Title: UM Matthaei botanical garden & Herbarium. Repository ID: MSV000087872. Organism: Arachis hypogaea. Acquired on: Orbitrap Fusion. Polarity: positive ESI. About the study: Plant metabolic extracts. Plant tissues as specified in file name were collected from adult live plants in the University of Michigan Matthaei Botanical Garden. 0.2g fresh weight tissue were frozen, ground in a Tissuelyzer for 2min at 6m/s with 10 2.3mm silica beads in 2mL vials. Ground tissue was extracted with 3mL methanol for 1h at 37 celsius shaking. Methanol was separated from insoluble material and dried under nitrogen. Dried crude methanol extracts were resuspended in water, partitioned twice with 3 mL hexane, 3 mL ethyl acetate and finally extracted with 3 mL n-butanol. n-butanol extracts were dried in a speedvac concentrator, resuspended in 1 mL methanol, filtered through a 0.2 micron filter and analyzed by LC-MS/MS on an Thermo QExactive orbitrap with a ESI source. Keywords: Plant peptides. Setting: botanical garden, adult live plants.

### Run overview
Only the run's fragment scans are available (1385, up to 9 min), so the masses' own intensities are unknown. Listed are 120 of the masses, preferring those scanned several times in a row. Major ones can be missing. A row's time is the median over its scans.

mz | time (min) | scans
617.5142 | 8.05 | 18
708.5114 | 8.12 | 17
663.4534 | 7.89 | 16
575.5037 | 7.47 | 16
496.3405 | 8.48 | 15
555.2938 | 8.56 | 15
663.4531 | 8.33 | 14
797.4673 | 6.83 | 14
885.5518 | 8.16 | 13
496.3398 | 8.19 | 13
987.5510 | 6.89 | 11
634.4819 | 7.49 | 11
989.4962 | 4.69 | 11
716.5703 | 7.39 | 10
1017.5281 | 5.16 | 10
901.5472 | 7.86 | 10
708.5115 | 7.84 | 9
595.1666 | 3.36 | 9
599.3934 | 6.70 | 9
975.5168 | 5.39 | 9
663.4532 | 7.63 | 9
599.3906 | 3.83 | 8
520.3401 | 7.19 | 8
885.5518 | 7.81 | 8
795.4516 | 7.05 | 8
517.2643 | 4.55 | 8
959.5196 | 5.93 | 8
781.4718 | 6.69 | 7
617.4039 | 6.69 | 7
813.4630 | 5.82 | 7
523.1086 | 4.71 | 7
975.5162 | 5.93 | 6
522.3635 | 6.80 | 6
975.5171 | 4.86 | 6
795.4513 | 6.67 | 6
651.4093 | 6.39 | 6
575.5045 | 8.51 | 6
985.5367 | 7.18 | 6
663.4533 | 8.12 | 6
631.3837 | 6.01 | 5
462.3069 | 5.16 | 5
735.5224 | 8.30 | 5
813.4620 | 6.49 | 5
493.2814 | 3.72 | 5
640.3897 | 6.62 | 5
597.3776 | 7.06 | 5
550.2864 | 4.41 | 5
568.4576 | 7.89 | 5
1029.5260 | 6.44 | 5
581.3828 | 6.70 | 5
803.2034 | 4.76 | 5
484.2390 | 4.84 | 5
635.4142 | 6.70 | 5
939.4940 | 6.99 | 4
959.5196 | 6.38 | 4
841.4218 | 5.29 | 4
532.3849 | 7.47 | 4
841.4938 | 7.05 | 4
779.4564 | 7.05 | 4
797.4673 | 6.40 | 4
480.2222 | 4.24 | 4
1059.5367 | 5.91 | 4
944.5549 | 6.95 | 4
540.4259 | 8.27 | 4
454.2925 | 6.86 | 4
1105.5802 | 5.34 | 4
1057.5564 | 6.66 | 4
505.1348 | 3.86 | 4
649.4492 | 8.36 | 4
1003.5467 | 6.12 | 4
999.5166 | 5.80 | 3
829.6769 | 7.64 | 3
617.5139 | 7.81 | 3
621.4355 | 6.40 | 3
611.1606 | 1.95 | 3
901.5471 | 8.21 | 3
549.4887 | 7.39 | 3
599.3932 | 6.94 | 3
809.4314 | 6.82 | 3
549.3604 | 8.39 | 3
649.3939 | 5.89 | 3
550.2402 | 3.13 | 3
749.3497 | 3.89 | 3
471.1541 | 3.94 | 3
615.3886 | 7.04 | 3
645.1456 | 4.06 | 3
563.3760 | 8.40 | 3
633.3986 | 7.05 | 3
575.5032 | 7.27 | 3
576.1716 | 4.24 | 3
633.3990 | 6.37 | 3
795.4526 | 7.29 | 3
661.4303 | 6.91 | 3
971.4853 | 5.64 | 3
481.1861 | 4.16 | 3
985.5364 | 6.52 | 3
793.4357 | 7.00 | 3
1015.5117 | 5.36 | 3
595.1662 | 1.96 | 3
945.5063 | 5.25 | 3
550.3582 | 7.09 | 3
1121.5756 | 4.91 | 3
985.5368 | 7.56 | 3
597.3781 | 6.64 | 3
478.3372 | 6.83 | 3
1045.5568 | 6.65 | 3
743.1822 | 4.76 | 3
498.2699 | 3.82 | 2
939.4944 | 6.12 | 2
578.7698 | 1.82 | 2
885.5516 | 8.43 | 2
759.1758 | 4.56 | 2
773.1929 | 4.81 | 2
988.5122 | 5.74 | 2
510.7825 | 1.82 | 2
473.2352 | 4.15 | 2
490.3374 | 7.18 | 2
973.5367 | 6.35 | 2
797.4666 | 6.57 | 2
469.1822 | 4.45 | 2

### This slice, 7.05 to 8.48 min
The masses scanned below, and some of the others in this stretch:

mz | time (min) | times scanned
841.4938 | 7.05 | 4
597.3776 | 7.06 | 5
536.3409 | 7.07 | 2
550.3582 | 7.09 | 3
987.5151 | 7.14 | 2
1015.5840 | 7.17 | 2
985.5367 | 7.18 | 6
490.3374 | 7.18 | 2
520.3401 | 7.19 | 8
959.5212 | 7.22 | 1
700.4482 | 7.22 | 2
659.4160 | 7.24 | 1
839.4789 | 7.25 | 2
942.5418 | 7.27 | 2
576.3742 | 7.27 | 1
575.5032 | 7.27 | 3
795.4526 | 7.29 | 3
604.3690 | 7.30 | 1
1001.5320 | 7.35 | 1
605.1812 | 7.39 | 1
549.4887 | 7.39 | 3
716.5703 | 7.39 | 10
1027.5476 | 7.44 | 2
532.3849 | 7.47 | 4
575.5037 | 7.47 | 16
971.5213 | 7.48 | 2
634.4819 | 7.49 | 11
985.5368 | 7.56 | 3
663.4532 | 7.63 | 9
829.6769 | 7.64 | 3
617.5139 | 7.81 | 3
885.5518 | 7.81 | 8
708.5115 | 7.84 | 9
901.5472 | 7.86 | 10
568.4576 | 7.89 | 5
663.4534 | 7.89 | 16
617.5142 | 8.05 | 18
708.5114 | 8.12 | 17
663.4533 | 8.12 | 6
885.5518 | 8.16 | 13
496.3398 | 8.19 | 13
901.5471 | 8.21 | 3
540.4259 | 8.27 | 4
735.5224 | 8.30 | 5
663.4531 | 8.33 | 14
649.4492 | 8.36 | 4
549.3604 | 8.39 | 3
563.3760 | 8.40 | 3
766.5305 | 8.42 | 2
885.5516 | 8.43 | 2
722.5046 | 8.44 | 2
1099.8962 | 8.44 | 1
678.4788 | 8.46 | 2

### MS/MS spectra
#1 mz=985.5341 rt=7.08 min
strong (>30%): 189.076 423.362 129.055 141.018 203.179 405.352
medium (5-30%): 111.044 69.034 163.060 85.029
Ion C50H81O19+, likely [M+H]+ of C50H80O19; structure open.
Assigned peaks: 69.034: C4H5O+; 85.029: C4H5O2+; 111.044: C6H7O2+; 129.055: C6H9O3+; 141.018: C6H5O4+; 163.060: C6H11O5+; 189.076: C8H13O5+; 203.179: C15H23+; 405.352: C30H45+; 423.362: C30H47O+

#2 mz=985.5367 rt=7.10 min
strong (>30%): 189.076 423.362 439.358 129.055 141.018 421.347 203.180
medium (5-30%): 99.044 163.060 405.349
Tentatively CC(=O)OC1CC(C)(C)CC2C3=CCC4C5(C)CCC(OC6OC(C(=O)O)C(O)C(O)C6OC6OC(CO)C(O)C(O)C6OC6OC(C)C(O)C(O)C6O)C(C)(CO)C5CCC4(C)C3(C)CCC12C or a related isomer (C50H80O19, [M+H]+). This scan alone may not settle the call.
Assigned peaks: 99.044: C5H7O2+; 129.055: C6H9O3+; 141.018: C6H5O4+; 163.060: C6H11O5+; 189.076: C8H13O5+; 203.180: C15H23+; 421.347: C30H45O+; 423.362: C30H47O+; 439.358: C30H47O2+

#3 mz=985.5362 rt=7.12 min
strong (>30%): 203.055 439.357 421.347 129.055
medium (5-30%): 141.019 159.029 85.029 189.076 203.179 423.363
Ion C50H81O19+, likely [M+H]+ of C50H80O19; structure open. This scan alone may not settle the call.
Assigned peaks: 85.029: C4H5O2+; 129.055: C6H9O3+; 141.019: C6H5O4+; 159.029: C6H7O5+; 189.076: C8H13O5+; 203.055: C8H11O6+; 203.179: C15H23+; 421.347: C30H45O+; 423.363: C30H47O+; 439.357: C30H47O2+

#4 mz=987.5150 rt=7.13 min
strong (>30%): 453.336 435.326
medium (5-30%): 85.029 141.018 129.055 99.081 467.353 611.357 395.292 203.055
Ion C49H79O20+, likely [M+H]+ of C49H78O20; structure open. Likely class: Organooxygen compounds.
Assigned peaks: 85.029: C4H5O2+; 99.081: C6H11O+; 129.055: C6H9O3+; 141.018: C6H5O4+; 203.055: C8H11O6+; 435.326: C30H43O2+; 453.336: C30H45O3+; 467.353: C31H47O3+; 611.357: C36H51O8+

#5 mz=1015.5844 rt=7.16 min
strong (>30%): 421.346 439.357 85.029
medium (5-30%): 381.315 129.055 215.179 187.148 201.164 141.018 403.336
Ion C52H87O19+, likely [M+H]+ of C52H86O19; structure open.
Assigned peaks: 85.029: C4H5O2+; 129.055: C6H9O3+; 141.018: C6H5O4+; 187.148: C14H19+; 201.164: C15H21+; 215.179: C16H23+; 381.315: C27H41O+; 403.336: C30H43+; 421.346: C30H45O+; 439.357: C30H47O2+

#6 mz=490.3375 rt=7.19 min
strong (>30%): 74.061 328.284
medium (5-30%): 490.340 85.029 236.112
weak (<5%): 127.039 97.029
Best ion formula, uncertain: C25H48NO8+. Another ion of the same compound would help confirm this.
Assigned peaks: 85.029: C4H5O2+; 97.029: C5H5O2+; 127.039: C6H7O3+; 236.112: C9H18NO6+; 328.284: C19H38NO3+; 490.340: precursor

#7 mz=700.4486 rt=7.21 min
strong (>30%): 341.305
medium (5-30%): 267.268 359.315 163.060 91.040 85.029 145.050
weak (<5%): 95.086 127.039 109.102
Best ion formula, uncertain: C33H66NO14+.
Assigned peaks: 85.029: C4H5O2+; 91.040: C3H7O3+; 95.086: C7H11+; 109.102: C8H13+; 127.039: C6H7O3+; 145.050: C6H9O4+; 163.060: C6H11O5+; 267.268: C18H35O+; 341.305: C21H41O3+; 359.315: C21H43O4+

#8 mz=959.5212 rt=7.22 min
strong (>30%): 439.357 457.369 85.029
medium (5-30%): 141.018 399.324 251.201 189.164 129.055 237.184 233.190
Ion C48H79O19+, likely [M+H]+ of C48H78O19; structure open.
Assigned peaks: 85.029: C4H5O2+; 129.055: C6H9O3+; 141.018: C6H5O4+; 233.190: C16H25O+; 237.184: C15H25O2+; 251.201: C16H27O2+; 399.324: C27H43O2+; 439.357: C30H47O2+; 457.369: C30H49O3+
Chance of each structure for C48H78O19 [M+H]+: CC1OC(OC2C(OC3C(OC4CCC5(C)C(CCC6(C)C5CC=C5C7CC(C)(CO)CC(O)C7(C)CCC56C)C4(C)CO)OC(C(=O)O)C(O)C3O)OC(CO)C(O)C2O)C(O)C(O)C1O (20%); soyasaponin A3, CC1OC(OC2C(OC3C(OC4CCC5(C)C(CCC6(C)C5CC=C5C7CC(C)(C)C(O)C(O)C7(C)CCC56C)C4(C)CO)OC(C(=O)O)C(O)C3O)OC(CO)C(O)C2O)C(O)C(O)C1O (10%); not listed (70%)

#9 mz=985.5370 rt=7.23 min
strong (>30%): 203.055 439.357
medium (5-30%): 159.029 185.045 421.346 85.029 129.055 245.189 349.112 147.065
The ion is C50H81O19+. This scan alone may not settle the call.
Assigned peaks: 85.029: C4H5O2+; 129.055: C6H9O3+; 147.065: C6H11O4+; 159.029: C6H7O5+; 185.045: C8H9O5+; 203.055: C8H11O6+; 245.189: C17H25O+; 349.112: C14H21O10+; 421.346: C30H45O+; 439.357: C30H47O2+

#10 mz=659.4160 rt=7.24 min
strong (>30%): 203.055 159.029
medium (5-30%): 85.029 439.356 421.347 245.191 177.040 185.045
Best ion formula, uncertain: C38H59O9+.
Assigned peaks: 85.029: C4H5O2+; 159.029: C6H7O5+; 177.040: C6H9O6+; 185.045: C8H9O5+; 203.055: C8H11O6+; 245.191: C17H25O+; 421.347: C30H45O+; 439.356: C30H47O2+

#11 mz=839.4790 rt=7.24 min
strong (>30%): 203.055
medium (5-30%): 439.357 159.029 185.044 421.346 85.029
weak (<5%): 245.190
Ion C44H71O15+, likely [M+H]+ of C44H70O15; structure open. This scan alone may not settle the call.
Assigned peaks: 85.029: C4H5O2+; 159.029: C6H7O5+; 185.044: C8H9O5+; 203.055: C8H11O6+; 245.190: C17H25O+; 421.346: C30H45O+; 439.357: C30H47O2+

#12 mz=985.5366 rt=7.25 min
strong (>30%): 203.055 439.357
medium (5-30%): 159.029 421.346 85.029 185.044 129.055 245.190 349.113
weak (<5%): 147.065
The ion is C50H81O19+. This scan alone may not settle the call.
Assigned peaks: 85.029: C4H5O2+; 129.055: C6H9O3+; 147.065: C6H11O4+; 159.029: C6H7O5+; 185.044: C8H9O5+; 203.055: C8H11O6+; 245.190: C17H25O+; 349.113: C14H21O10+; 421.346: C30H45O+; 439.357: C30H47O2+

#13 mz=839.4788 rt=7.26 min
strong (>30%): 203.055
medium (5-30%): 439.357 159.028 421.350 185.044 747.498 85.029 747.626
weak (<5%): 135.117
Ion C44H71O15+, likely [M+H]+ of C44H70O15; structure open. This scan alone may not settle the call.
Assigned peaks: 85.029: C4H5O2+; 135.117: C10H15+; 159.028: C6H7O5+; 185.044: C8H9O5+; 203.055: C8H11O6+; 439.357: C30H47O2+

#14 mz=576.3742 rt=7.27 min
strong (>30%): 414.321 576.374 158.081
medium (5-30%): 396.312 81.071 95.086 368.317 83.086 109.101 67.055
Ion C29H54NO10+, likely [M+H]+ of C29H53NO10; structure open.
Assigned peaks: 67.055: C5H7+; 81.071: C6H9+; 83.086: C6H11+; 95.086: C7H11+; 109.101: C8H13+; 158.081: C7H12NO3+; 368.317: C22H42NO3+; 396.312: C23H42NO4+; 414.321: C23H44NO5+; 576.374: precursor

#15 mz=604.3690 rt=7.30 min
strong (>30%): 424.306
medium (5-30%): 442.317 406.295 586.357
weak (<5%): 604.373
The ion is C30H54NO11+.
Assigned peaks: 406.295: C24H40NO4+; 424.306: C24H42NO5+; 442.317: C24H44NO6+; 586.357: C30H52NO10+ (loss of H2O); 604.373: precursor

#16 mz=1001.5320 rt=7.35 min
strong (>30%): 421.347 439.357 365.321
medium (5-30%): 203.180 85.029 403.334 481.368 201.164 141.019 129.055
Tentatively CC(=O)OC1CC2(C)C(=CCC3C4(C)CCC(OC5OC(C(=O)O)C(O)C(OC6OC(CO)C(O)C(O)C6O)C5O)C(C)(C)C4CCC32C)C2CC(C)(C)CC(O)C12COC1OC(C)C(O)C(O)C1O or a related isomer (C50H80O20, [M+H]+).
Assigned peaks: 85.029: C4H5O2+; 129.055: C6H9O3+; 141.019: C6H5O4+; 201.164: C15H21+; 203.180: C15H23+; 365.321: C27H41+; 421.347: C30H45O+; 439.357: C30H47O2+; 481.368: C32H49O3+

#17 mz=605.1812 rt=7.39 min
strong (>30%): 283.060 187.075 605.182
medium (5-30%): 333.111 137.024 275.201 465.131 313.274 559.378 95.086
By mass alone: 95.086 C7H11+.

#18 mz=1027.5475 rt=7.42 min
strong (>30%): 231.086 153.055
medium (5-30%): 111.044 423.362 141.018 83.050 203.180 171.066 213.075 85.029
The ion is C52H83O20+. Likely class: Prenol lipids.
Assigned peaks: 83.050: C5H7O+; 85.029: C4H5O2+; 111.044: C6H7O2+; 141.018: C6H5O4+; 153.055: C8H9O3+; 171.066: C8H11O4+; 203.180: C15H23+; 213.075: C10H13O5+; 231.086: C10H15O6+; 423.362: C30H47O+

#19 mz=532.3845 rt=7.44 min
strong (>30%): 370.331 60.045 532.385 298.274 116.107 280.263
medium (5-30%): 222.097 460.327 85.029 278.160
Best ion formula, uncertain: C28H54NO8+.
Assigned peaks: 60.045: C2H6NO+; 85.029: C4H5O2+; 116.107: C6H14NO+; 222.097: C8H16NO6+; 278.160: C12H24NO6+; 280.263: C18H34NO+; 298.274: C18H36NO2+; 370.331: C22H44NO3+; 460.327: C24H46NO7+ (loss of C4H8O); 532.385: precursor

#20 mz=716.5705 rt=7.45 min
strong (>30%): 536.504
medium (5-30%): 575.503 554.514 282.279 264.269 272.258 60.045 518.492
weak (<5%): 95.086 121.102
The ion is C40H78NO9+.
Assigned peaks: 60.045: C2H6NO+; 95.086: C7H11+; 121.102: C9H13+; 264.269: C18H34N+; 272.258: C16H34NO2+; 282.279: C18H36NO+; 518.492: C34H64NO2+; 536.504: C34H66NO3+; 554.514: C34H68NO4+; 575.503: C37H67O4+

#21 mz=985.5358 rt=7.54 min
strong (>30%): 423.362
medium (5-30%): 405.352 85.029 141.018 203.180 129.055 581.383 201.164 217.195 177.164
Ion C50H81O19+, likely [M+H]+ of C50H80O19; structure open.
Assigned peaks: 85.029: C4H5O2+; 129.055: C6H9O3+; 141.018: C6H5O4+; 177.164: C13H21+; 201.164: C15H21+; 203.180: C15H23+; 217.195: C16H25+; 405.352: C30H45+; 423.362: C30H47O+; 581.383: C36H53O6+

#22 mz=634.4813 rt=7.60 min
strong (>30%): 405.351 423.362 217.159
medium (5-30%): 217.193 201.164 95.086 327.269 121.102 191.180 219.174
Ion C41H64NO4+, likely [M+NH4]+ of C41H60O4; structure open.
Assigned peaks: 95.086: C7H11+; 121.102: C9H13+; 191.180: C14H23+; 201.164: C15H21+; 217.159: C15H21O+; 219.174: C15H23O+; 327.269: C23H35O+; 405.351: C30H45+; 423.362: C30H47O+

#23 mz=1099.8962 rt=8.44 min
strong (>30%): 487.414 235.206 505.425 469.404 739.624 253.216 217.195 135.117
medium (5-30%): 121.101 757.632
By mass alone: 135.117 C10H15+, 121.101 C9H13+.

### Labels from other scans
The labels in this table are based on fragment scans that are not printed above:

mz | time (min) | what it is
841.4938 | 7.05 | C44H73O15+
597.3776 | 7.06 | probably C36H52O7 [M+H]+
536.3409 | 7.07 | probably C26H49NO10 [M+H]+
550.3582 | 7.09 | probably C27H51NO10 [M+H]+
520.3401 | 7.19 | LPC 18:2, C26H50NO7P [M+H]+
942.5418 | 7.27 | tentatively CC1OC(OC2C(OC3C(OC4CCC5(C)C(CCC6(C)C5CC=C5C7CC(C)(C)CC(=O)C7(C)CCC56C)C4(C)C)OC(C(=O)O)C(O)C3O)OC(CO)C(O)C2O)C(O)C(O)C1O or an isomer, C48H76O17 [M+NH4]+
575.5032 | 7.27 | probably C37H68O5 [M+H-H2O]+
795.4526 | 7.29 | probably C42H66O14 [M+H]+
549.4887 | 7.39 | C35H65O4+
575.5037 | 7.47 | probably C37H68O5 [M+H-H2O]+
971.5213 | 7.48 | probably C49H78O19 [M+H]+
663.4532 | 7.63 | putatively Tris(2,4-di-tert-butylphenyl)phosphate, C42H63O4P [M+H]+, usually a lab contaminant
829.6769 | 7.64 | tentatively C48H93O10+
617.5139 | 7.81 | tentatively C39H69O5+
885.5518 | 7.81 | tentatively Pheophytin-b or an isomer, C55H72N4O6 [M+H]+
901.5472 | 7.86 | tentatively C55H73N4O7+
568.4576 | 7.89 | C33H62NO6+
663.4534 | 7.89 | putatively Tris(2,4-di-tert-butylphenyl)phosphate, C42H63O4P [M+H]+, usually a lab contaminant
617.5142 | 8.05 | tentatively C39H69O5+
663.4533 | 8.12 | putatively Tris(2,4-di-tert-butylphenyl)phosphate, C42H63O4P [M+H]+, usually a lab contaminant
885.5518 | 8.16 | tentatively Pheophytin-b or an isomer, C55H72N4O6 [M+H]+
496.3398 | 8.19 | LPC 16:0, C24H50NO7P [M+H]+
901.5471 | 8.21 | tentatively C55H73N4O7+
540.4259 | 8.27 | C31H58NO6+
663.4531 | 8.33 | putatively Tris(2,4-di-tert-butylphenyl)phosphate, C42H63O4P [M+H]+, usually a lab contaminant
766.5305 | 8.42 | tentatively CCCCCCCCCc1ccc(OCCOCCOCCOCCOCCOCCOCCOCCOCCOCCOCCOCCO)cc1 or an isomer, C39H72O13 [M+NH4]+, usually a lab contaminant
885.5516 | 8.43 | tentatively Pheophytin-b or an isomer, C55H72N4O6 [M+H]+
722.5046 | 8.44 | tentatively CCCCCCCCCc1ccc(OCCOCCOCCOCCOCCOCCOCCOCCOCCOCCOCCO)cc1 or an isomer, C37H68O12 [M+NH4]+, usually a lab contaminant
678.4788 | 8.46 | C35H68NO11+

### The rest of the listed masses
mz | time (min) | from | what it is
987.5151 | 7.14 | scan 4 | probably C49H78O20 [M+H]+
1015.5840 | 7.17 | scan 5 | probably C52H86O19 [M+H]+
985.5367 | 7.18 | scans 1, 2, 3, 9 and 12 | tentatively CC(=O)OC1CC(C)(C)CC2C3=CCC4C5(C)CCC(OC6OC(C(=O)O)C(O)C(O)C6OC6OC(CO)C(O)C(O)C6OC6OC(C)C(O)C(O)C6O)C(C)(CO)C5CCC4(C)C3(C)CCC12C or an isomer, C50H80O19 [M+H]+
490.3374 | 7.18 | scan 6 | tentatively C25H48NO8+
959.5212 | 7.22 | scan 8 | probably C48H78O19 [M+H]+
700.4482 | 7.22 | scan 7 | tentatively C33H66NO14+
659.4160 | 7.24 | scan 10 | tentatively C38H59O9+
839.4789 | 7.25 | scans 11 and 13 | probably C44H70O15 [M+H]+
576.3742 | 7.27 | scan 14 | probably C29H53NO10 [M+H]+
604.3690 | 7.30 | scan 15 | C30H54NO11+
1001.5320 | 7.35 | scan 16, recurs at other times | tentatively CC(=O)OC1CC2(C)C(=CCC3C4(C)CCC(OC5OC(C(=O)O)C(O)C(OC6OC(CO)C(O)C(O)C6O)C5O)C(C)(C)C4CCC32C)C2CC(C)(C)CC(O)C12COC1OC(C)C(O)C(O)C1O or an isomer, C50H80O20 [M+H]+ (perhaps background, or a peak's tail)
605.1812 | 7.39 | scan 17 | no label
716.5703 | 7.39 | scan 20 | C40H78NO9+
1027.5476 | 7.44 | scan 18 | C52H83O20+
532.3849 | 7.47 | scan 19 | tentatively C28H54NO8+
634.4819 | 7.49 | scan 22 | probably C41H60O4 [M+NH4]+
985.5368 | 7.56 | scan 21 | probably C50H80O19 [M+H]+
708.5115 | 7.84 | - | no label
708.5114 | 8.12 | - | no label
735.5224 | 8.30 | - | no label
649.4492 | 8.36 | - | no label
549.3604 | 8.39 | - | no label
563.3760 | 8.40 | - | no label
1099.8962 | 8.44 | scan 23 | no label